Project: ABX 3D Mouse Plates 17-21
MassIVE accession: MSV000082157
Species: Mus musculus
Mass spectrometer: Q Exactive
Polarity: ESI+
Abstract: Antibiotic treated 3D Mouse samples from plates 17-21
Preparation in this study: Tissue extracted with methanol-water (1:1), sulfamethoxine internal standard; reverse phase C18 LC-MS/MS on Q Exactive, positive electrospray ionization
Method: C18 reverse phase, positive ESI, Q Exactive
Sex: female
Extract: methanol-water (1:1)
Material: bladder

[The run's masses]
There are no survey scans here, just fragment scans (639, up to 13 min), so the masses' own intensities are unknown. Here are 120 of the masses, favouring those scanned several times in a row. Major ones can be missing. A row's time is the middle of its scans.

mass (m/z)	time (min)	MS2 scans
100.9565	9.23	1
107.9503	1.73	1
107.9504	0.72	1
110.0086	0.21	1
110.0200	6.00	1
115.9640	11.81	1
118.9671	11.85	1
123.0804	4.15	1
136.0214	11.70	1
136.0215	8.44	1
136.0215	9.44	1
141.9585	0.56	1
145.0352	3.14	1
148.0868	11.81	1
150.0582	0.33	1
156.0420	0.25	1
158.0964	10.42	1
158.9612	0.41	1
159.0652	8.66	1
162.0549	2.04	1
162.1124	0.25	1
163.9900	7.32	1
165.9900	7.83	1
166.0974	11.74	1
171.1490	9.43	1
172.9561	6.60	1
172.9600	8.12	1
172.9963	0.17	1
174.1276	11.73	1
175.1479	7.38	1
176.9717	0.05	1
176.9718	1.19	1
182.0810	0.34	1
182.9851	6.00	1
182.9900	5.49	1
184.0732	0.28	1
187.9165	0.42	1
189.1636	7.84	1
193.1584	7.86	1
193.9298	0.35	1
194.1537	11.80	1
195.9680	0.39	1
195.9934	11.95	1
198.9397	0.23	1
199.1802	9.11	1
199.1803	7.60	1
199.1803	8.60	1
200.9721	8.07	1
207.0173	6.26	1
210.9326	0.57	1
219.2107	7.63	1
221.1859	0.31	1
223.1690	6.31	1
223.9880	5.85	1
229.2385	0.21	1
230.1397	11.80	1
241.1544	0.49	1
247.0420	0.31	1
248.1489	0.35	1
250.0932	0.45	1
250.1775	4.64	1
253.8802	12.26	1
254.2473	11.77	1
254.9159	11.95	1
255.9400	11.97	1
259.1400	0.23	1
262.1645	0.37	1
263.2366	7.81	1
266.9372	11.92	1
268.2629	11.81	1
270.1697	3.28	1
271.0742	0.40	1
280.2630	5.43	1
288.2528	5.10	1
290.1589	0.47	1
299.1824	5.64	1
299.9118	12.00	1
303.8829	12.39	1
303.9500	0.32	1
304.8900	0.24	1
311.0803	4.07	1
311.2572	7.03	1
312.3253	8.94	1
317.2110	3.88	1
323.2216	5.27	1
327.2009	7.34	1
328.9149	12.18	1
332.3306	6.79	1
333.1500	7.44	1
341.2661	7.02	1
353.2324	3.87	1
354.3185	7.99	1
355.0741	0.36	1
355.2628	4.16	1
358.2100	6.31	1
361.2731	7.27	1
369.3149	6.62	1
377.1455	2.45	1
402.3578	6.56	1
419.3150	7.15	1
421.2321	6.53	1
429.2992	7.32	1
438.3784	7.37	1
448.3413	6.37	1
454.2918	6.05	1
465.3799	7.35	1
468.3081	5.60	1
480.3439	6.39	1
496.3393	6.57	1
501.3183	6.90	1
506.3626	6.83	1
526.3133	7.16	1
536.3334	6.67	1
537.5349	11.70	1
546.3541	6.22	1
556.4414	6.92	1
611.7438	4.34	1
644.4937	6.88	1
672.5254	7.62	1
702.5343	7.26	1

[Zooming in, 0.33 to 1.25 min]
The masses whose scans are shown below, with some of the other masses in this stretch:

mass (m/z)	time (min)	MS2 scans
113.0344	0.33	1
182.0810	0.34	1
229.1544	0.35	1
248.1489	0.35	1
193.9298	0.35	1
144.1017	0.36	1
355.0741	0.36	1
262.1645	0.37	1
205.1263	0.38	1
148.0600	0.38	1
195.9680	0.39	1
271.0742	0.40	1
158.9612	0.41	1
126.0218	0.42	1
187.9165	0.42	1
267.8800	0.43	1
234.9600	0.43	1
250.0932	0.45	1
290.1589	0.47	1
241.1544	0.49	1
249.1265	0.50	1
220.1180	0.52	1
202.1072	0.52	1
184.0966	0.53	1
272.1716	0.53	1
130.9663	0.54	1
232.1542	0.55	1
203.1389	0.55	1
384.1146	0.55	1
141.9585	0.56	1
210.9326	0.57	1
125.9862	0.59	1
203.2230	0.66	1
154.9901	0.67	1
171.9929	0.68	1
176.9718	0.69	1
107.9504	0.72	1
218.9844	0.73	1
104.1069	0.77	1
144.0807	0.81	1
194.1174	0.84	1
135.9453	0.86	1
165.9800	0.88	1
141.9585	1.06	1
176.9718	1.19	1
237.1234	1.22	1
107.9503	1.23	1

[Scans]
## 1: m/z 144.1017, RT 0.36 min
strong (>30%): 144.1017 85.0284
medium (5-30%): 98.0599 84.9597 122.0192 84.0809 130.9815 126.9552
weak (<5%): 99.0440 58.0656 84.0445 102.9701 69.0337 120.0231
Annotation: Ion formula C7H14NO2+; adduct and structure open. Confidence 0.98.
Peaks: 58.0656 C3H8N+ (C4H6O2 lost); 84.0445 C4H6NO+ (C3H8O lost); 84.0809 C5H10N+ (C2H4O2 lost); 85.0284 C4H5O2+ (C3H9N lost); 98.0599 C5H8NO+ (C2H6O lost); 99.0440 C5H7O2+ (C2H7N lost); 144.1017 C7H14NO2+ precursor
Ranked candidates for C7H14NO2 [M]+: 20% 4-(trimethylammonio)but-2-enoate, C[N+](C)(C)CC=CC(=O)O; 80% not listed

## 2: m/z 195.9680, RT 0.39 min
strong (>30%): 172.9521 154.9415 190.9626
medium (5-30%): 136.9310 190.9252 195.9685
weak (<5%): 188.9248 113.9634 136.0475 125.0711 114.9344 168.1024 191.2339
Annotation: Reads as inorganic or metal-containing ion. Confidence 0.80.

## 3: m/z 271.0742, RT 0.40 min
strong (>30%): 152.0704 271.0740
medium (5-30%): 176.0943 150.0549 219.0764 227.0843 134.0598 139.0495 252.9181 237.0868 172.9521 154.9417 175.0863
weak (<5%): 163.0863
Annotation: [M+H]+ of C11H14N2O4S; best candidate, uncertain: Cc1ncc(CO)c(C2NC(C(=O)O)CS2)c1O. Confidence 0.54.
Peaks: 134.0598 C8H8NO+ (C3H7NO3S lost); 139.0495 C6H7N2O2+ (C5H8O2S lost); 150.0549 C8H8NO2+ (C3H7NO2S lost); 152.0704 C8H10NO2+ (C3H5NO2S lost); 163.0863 C9H11N2O+ (C2H4O3S lost); 175.0863 C10H11N2O+ (CH4O3S lost); 176.0943 C10H12N2O+•; 219.0764 C11H11N2O3+; 227.0843 C10H15N2O2S+ (CO2 lost); 237.0868 C11H13N2O4+ (H2S lost); 271.0740 C11H15N2O4S+ precursor
Ranked candidates for C11H14N2O4S [M+H]+: 54% Cc1ncc(CO)c(C2NC(C(=O)O)CS2)c1O; 7% Cc1ncc(CO)c(C=NC(CS)C(=O)O)c1O (in silico); 39% not listed

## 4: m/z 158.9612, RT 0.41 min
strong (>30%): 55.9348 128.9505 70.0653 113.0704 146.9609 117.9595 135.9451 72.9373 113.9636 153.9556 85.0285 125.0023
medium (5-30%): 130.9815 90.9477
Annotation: Reads as iron adduct ion (FeC3H5NO3+). This scan alone may not settle the call. Confidence 0.95.

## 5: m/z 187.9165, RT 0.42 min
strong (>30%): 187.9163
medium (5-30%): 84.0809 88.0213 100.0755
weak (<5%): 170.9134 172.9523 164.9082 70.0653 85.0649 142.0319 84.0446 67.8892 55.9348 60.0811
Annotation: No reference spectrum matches. No confident formula.

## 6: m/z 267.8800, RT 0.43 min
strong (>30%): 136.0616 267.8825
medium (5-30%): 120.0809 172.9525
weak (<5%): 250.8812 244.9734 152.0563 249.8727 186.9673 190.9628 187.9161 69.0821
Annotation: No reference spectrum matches. No confident formula.

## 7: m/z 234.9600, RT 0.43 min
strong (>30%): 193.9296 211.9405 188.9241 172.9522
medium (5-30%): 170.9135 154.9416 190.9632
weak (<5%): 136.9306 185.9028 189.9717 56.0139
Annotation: Reads as inorganic or metal-containing ion. Confidence 0.80.

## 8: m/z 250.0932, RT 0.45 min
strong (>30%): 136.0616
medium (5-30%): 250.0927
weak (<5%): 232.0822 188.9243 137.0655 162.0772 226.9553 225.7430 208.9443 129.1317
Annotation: Ion formula C10H12N5O3+; adduct and structure open. Confidence 1.00.
Peaks: 136.0616 C5H6N5+ (C5H6O3 lost); 250.0927 C10H12N5O3+ precursor

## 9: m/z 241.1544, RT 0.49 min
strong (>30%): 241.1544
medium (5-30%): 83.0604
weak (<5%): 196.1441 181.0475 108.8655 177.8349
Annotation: Likely formula C12H20N2O3 ([M+H]+, ion C12H21N2O3+). Confidence 0.90.
Peaks: 83.0604 C4H7N2+ (C8H14O3 lost); 241.1544 C12H21N2O3+ precursor

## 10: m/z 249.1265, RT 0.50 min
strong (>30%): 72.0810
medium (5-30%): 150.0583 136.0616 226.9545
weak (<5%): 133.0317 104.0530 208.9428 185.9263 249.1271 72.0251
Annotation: Tentatively CSCCC(NC(=O)C(N)C(C)C)C(=O)O or a related isomer (C10H20N2O3S, [M+H]+). Confidence 0.52.
Peaks: 72.0810 C4H10N+ (C6H11NO3S lost); 104.0530 C4H10NS+ (C6H11NO3 lost); 133.0317 C5H9O2S+ (C5H12N2O lost); 150.0583 C5H12NO2S+ (C5H9NO lost); 249.1271 C10H21N2O3S+ precursor

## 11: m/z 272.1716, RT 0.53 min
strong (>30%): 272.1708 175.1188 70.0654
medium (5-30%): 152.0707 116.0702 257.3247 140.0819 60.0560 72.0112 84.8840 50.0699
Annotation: Likely formula C11H21N5O3 ([M+H]+, ion C11H22N5O3+). Confidence 0.95.
Peaks: 70.0654 C4H8N+; 116.0702 C5H10NO2+ (C6H12N4O lost); 140.0819 C6H10N3O+ (C5H12N2O2 lost); 152.0707 C8H10NO2+ (C3H12N4O lost); 175.1188 C6H15N4O2+ (C5H7NO lost); 272.1708 C11H22N5O3+ precursor
Ranked candidates for C11H21N5O3 [M+H]+: 17% NC(N)=NCCCC(N)C(=O)OC(=O)C1CCCN1; 8% NC(N)=NCCCC(N)C(=O)N1CCCC1C(=O)O; 3% Prolylarginine, N=C(N)NCCCC(NC(=O)C1CCCN1)C(=O)O; 72% not listed

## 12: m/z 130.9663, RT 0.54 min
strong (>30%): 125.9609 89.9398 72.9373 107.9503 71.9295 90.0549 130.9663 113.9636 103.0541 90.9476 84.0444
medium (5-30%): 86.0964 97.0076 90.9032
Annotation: Reads as inorganic or metal-containing ion. Confidence 0.80.

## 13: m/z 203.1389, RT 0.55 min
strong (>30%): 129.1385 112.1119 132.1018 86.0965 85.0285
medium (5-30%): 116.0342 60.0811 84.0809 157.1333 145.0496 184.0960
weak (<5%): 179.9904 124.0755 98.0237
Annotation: Likely formula C9H18N2O3 ([M+H]+, ion C9H19N2O3+). Confidence 0.94.
Peaks: 60.0811 C3H10N+ (C6H9NO3 lost); 84.0809 C5H10N+ (C4H9NO3 lost); 85.0285 C4H5O2+ (C5H14N2O lost); 86.0965 C5H12N+ (C4H7NO3 lost); 112.1119 C7H14N+ (C2H5NO3 lost); 116.0342 C4H6NO3+ (C5H13N lost); 129.1385 C7H17N2+ (C2H2O3 lost); 132.1018 C6H14NO2+ (C3H5NO lost); 157.1333 C8H17N2O+ (CH2O2 lost)
Ranked candidates for C9H18N2O3 [M+H]+: 18% Ala-Leu, CC(C)CC(NC(=O)C(C)N)C(=O)O; 18% Ala-Ile, CCC(C)C(NC(=O)C(C)N)C(=O)O; 64% not listed

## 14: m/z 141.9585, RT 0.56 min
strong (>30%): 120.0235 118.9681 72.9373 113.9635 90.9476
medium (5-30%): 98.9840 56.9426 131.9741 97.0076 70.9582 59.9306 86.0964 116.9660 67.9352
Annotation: Reads as inorganic or metal-containing ion. Confidence 0.80.

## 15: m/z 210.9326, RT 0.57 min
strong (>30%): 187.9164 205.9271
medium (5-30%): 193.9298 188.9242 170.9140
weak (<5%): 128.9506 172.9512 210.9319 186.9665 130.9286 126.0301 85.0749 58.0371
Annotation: Reads as inorganic or metal-containing ion. Confidence 0.80.

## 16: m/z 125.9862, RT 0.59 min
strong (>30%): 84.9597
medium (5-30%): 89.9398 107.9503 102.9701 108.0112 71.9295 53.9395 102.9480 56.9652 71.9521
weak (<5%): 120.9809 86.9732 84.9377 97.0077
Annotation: Reads as inorganic or metal-containing ion. Confidence 0.80.

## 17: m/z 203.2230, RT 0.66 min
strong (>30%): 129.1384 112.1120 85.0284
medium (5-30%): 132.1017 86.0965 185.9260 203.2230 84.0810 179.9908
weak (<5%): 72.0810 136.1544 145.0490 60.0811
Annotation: Spermine, NCCCNCCCCNCCCN; C10H26N4, [M+H]+. No standard was run. Some main peaks are unassigned, so the spectrum may be mixed.

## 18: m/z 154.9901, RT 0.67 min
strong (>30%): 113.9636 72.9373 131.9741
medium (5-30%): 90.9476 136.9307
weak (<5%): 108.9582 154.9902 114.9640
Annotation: Reads as inorganic or metal-containing ion. Confidence 0.80.

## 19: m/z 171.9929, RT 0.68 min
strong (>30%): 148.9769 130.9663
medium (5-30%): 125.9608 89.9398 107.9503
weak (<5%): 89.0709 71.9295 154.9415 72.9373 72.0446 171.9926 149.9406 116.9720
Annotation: Reads as inorganic or metal-containing ion. Confidence 0.80.

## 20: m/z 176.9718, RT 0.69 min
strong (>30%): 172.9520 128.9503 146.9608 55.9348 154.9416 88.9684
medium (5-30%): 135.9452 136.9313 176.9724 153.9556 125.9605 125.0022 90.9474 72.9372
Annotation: Reads as iron adduct ion (FeC3H7NO4+). Confidence 0.94.

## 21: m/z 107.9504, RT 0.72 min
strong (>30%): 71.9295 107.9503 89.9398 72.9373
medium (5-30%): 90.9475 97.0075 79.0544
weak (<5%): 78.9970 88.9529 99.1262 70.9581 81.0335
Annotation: Reads as inorganic or metal-containing ion. Confidence 0.80.

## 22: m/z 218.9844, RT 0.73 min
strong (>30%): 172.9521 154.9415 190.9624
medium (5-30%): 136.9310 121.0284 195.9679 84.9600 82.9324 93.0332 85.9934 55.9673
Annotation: Reads as inorganic or metal-containing ion. Confidence 0.80.

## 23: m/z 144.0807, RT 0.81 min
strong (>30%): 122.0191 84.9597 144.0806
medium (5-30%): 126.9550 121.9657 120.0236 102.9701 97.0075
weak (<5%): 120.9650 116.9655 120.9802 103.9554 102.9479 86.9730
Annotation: Reads as inorganic or metal-containing ion. This scan alone may not settle the call. Confidence 0.78.

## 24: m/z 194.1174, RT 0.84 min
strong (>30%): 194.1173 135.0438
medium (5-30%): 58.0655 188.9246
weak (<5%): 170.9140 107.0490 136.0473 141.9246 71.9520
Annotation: Likely formula C11H16NO2 ([M]+, ion C11H16NO2+). Confidence 0.84. Class: Benzene and substituted derivatives.
Peaks: 58.0655 C3H8N+ (C8H8O2 lost); 135.0438 C8H7O2+ (C3H9N lost); 194.1173 C11H16NO2+ precursor
Ranked candidates for C11H16NO2 [M]+: 51% (4-carboxyphenyl)methyl-trimethylazanium, C[N+](C)(C)Cc1ccc(C(=O)O)cc1; 3% (3-carboxyphenyl)methyl-trimethylazanium, C[N+](C)(C)Cc1cccc(C(=O)O)c1; 46% not listed

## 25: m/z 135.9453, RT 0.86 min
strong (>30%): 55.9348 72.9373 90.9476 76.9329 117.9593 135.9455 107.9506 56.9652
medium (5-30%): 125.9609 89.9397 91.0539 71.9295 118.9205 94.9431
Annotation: Reads as inorganic or metal-containing ion. Confidence 0.80.

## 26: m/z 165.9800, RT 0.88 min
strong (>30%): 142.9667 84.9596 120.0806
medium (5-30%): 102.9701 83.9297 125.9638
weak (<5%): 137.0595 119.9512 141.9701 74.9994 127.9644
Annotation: Reads as inorganic or metal-containing ion. Confidence 0.80.

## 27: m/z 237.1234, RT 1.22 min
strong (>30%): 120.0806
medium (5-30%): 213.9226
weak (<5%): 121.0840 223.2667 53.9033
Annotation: Likely formula C12H16N2O3 ([M+H]+, ion C12H17N2O3+). Confidence 0.98. Class: Carboxylic acids and derivatives.
Peaks: 120.0806 C8H10N+ (C4H7NO3 lost)

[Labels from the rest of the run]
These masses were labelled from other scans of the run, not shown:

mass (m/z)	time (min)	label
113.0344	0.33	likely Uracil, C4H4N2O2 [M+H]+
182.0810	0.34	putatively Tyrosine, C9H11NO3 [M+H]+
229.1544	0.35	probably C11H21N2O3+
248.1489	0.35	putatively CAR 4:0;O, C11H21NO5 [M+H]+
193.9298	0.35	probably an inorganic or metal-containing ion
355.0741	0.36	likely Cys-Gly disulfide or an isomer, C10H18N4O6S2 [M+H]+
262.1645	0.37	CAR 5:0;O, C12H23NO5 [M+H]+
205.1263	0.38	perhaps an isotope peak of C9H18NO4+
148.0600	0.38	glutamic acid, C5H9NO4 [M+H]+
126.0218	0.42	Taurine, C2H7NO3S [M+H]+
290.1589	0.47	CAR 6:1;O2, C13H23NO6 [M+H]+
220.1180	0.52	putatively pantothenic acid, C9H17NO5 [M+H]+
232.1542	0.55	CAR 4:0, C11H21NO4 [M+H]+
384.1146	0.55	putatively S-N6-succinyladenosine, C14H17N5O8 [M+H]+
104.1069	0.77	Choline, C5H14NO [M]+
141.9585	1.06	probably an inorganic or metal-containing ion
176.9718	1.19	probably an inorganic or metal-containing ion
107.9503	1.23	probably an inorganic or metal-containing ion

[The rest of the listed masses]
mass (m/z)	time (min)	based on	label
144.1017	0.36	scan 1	C7H14NO2+
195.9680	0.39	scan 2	probably an inorganic or metal-containing ion
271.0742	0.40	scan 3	tentatively Cc1ncc(CO)c(C2NC(C(=O)O)CS2)c1O, C11H14N2O4S [M+H]+
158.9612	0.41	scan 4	probably an iron adduct ion
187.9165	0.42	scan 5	unknown
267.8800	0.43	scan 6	unknown
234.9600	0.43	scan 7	probably an inorganic or metal-containing ion
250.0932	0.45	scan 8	C10H12N5O3+
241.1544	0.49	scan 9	probably C12H20N2O3 [M+H]+
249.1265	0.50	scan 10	tentatively CSCCC(NC(=O)C(N)C(C)C)C(=O)O or an isomer, C10H20N2O3S [M+H]+
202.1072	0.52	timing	probably [M+H-H2O]+ of the molecule that gives 220.1180 (putatively pantothenic acid)
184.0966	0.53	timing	probably [M+H-2H2O]+ of the molecule that gives 220.1180 (putatively pantothenic acid)
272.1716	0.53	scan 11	probably C11H21N5O3 [M+H]+
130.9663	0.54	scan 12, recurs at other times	probably an inorganic or metal-containing ion (perhaps background, or a peak's tail)
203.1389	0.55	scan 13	probably C9H18N2O3 [M+H]+
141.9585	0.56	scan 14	probably an inorganic or metal-containing ion
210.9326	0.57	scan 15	probably an inorganic or metal-containing ion
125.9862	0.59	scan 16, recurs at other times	probably an inorganic or metal-containing ion (perhaps background, or a peak's tail)
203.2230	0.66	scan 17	likely Spermine, C10H26N4 [M+H]+ (the spectrum may be mixed)
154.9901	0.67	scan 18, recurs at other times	probably an inorganic or metal-containing ion (perhaps background, or a peak's tail)
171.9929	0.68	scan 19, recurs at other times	probably an inorganic or metal-containing ion (perhaps background, or a peak's tail)
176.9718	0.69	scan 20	probably an iron adduct ion
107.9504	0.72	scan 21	probably an inorganic or metal-containing ion
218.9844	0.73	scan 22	probably an inorganic or metal-containing ion
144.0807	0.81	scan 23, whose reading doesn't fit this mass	unknown
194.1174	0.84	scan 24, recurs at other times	probably C11H16NO2 [M]+ (perhaps background, or a peak's tail)
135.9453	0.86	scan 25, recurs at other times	probably an inorganic or metal-containing ion (perhaps background, or a peak's tail)
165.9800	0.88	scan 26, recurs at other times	probably an inorganic or metal-containing ion (perhaps background, or a peak's tail)
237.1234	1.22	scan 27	probably C12H16N2O3 [M+H]+

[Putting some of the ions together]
- At 0.52 min, 3 masses probably come from one molecule, putatively pantothenic acid (C9H17NO5): 220.1180 [M+H]+, 202.1072 [M+H-H2O]+ and 184.0966 [M+H-2H2O]+.